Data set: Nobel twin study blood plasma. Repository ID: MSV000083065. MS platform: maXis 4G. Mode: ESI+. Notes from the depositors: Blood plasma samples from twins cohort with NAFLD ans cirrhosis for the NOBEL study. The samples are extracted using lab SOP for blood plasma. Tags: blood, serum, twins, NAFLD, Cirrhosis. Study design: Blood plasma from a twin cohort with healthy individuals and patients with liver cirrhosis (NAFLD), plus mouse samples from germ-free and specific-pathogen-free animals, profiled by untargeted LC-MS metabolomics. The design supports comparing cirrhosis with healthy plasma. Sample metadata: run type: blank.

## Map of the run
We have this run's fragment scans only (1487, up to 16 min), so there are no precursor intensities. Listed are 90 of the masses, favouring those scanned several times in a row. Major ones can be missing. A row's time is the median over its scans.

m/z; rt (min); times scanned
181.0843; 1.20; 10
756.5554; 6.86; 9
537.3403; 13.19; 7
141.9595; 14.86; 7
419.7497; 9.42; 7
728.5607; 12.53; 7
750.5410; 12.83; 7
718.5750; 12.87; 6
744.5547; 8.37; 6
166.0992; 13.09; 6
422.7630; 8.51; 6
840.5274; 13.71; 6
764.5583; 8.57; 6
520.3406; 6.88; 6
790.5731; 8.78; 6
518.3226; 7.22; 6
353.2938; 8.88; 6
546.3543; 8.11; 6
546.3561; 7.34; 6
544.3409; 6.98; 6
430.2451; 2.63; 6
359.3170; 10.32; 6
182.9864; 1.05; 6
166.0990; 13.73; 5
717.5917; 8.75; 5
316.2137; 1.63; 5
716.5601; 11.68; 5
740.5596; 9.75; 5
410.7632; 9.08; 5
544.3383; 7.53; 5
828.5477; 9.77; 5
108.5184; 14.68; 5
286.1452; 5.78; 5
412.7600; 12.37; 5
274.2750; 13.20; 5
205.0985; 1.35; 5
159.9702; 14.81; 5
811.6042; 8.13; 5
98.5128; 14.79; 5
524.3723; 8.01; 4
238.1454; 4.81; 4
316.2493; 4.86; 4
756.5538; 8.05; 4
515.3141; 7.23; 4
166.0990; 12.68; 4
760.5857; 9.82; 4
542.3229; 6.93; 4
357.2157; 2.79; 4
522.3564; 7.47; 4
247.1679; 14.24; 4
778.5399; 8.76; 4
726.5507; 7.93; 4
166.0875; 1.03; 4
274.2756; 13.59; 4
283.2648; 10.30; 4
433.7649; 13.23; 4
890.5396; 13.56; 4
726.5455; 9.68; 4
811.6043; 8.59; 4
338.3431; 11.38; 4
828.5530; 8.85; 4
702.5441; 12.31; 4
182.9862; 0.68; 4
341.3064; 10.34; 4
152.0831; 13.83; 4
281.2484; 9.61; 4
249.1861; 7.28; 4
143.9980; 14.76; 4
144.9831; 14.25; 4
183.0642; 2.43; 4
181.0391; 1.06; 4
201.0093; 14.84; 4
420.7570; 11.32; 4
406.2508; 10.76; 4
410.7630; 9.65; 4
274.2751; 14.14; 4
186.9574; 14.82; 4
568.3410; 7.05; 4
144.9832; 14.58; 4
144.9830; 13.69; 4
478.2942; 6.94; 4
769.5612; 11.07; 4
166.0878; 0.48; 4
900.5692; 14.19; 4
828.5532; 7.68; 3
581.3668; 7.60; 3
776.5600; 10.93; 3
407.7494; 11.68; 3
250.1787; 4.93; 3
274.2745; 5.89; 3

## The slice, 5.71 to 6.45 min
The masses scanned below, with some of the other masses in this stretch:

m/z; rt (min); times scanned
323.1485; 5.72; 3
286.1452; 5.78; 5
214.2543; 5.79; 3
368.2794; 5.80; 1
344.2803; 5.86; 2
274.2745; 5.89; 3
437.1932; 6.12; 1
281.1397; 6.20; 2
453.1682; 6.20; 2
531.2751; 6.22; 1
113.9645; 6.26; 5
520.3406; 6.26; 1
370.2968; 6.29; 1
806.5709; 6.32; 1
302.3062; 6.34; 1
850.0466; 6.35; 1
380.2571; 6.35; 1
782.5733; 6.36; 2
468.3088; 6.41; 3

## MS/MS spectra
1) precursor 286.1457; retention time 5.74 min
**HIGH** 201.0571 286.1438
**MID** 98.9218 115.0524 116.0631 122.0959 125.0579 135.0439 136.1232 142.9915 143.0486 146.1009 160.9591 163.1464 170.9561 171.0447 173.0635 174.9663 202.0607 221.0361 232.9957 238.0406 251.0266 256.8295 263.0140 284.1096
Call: Ion formula C17H20NO3+; adduct and structure open. This scan alone may not settle the call.

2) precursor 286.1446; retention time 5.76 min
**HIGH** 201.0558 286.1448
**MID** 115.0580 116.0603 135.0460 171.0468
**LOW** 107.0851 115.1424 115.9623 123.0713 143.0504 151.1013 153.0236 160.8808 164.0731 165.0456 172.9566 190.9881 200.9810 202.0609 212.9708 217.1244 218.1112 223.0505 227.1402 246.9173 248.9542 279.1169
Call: Ion formula C17H20NO3+; adduct and structure open.

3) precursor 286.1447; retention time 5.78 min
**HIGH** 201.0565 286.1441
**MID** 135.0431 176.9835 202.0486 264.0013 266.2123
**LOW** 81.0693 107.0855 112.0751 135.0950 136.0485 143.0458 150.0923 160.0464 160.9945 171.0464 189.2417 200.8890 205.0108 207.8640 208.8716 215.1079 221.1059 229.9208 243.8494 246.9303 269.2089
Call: Ion formula C17H20NO3+; adduct and structure open.

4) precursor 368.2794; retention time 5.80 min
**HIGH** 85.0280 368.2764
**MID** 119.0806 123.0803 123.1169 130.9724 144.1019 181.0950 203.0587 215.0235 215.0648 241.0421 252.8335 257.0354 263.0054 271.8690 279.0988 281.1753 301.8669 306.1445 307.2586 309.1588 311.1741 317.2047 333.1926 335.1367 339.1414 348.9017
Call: Low-mass fragments fit 144.1019 C7H14NO2+, 123.1169 C9H15+, 85.0280 C4H5O2+. No confident formula. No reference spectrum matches.

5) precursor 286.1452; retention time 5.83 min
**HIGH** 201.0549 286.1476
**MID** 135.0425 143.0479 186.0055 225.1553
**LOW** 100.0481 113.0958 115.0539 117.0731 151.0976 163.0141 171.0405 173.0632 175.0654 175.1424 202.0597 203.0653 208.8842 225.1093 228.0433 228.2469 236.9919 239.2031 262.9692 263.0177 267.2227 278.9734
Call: Low-mass fragments fit 115.0539 C9H7+. No confident formula. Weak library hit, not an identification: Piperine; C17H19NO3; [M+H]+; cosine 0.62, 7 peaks.

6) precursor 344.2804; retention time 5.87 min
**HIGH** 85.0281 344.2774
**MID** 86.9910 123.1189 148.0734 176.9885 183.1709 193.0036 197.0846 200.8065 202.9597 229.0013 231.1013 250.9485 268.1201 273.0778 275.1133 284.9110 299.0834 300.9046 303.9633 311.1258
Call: Best ion formula, uncertain: C19H38NO4+.

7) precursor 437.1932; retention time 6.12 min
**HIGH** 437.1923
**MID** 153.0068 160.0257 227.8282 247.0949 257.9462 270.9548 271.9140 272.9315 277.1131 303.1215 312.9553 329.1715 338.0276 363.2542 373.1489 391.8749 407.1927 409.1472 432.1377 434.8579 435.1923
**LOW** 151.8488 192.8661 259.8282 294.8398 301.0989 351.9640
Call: Best ion formula, uncertain: C24H30NaO6+.

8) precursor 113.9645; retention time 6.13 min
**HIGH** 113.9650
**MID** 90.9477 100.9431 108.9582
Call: Reads as iron adduct ion (FeC2H4NO+).

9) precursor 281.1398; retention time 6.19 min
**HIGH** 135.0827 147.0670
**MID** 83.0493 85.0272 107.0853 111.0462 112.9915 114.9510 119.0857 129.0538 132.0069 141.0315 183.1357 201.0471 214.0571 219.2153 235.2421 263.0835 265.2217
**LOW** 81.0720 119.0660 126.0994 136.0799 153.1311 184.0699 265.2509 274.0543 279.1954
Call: Best ion formula, uncertain: C15H21O5+. This scan alone may not settle the call. Much of the strong signal is not assigned to this ion.

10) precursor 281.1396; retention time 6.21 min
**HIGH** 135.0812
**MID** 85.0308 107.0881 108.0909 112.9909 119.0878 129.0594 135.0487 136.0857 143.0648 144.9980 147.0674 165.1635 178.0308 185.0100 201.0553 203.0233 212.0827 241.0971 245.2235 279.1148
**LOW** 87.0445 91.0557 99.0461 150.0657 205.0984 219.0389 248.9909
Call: Best ion formula, uncertain: C15H21O5+. This scan alone may not settle the call.
Assigned peaks: 201.0553 = C12H9O3+; 165.1635 = C12H21+; 135.0812 = C9H11O+

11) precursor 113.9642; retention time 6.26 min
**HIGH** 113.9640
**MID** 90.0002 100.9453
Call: Reads as iron adduct ion (FeC2H4NO+). This scan alone may not settle the call.

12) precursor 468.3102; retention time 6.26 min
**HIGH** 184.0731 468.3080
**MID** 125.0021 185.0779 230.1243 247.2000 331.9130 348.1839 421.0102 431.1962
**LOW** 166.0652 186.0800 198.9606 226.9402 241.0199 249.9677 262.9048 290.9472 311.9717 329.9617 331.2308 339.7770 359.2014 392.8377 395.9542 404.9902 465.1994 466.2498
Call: Best ion formula, uncertain: C22H47NO7P+. Class: Glycerophospholipids.
Assigned peaks: 468.3080 = C22H47NO7P+ (precursor); 184.0731 = C5H15NO4P+; 166.0652 = C12H8N+

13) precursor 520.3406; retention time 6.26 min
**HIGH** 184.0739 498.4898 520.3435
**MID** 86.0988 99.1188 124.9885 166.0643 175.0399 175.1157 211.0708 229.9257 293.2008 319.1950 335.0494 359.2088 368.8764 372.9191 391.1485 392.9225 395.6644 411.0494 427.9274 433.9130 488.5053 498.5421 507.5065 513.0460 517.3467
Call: Tentatively the lipid LPC 18:2 (C26H50NO7P, [M+H]+).
Assigned peaks: 520.3435 = C26H51NO7P+ (precursor); 184.0739 = C5H15NO4P+; 175.0399 = C10H7O3+; 166.0643 = C12H8N+

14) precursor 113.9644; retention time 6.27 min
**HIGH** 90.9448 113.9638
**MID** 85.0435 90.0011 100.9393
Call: Reads as iron adduct ion (FeC2H4NO+). This scan alone may not settle the call.

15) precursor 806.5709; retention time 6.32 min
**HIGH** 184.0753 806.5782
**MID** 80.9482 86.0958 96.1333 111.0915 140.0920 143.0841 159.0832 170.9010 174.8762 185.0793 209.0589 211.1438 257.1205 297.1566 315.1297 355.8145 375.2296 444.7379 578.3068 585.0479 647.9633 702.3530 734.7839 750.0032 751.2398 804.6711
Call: Likely formula C46H80NO8P ([M+H]+, ion C46H81NO8P+). Class: Glycerophospholipids.
Assigned peaks: 806.5782 = C46H81NO8P+ (precursor); 375.2296 = C19H36O5P+; 257.1205 = C19H15N+•; 209.0589 = C14H9O2+; 184.0753 = C12H10NO+; 86.0958 = C5H12N+

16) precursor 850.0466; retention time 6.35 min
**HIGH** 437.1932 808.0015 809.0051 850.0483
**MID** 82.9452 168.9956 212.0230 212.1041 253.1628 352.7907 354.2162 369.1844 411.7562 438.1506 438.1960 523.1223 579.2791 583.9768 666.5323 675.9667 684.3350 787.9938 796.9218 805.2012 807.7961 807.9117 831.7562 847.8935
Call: Losses from the precursor: C3H6 to 808.0015. No confident formula. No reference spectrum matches.

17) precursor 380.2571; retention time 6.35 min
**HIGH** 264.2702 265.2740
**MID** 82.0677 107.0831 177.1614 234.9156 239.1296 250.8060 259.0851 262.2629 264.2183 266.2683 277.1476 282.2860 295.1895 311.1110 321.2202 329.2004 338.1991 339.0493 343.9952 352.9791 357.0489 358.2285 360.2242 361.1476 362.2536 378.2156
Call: Ion formula C18H39NO5P+; adduct and structure open. Much of the strong signal is not assigned to this ion.

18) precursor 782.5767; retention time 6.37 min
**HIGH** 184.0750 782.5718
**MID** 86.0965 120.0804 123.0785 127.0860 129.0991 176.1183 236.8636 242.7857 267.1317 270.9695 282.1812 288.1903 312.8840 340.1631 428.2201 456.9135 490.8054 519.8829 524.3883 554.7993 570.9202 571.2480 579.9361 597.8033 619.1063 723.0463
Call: Low-mass fragments fit 120.0804 C8H10N+, 86.0965 C5H12N+. No confident formula. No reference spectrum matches.

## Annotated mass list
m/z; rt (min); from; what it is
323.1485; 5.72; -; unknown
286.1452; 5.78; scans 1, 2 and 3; probably C17H20NO3+
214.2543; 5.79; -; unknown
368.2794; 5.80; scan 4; unknown
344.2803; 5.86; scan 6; tentatively C19H38NO4+
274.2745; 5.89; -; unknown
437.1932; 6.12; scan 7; tentatively C24H30NaO6+
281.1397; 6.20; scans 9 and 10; tentatively C15H21O5+ (the spectrum may be mixed)
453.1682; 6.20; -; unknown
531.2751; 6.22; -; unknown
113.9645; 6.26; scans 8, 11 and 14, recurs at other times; probably an iron adduct ion (perhaps background, or a peak's tail)
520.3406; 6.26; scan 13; tentatively LPC 18:2, C26H50NO7P [M+H]+
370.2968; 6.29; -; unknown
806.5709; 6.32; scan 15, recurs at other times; probably C46H80NO8P [M+H]+ (perhaps background, or a peak's tail)
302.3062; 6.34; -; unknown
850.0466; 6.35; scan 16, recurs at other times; unknown (perhaps background, or a peak's tail)
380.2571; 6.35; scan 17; probably C18H39NO5P+ (the spectrum may be mixed)
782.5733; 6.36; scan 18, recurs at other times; unknown (perhaps background, or a peak's tail)
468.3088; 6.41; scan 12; tentatively C22H47NO7P+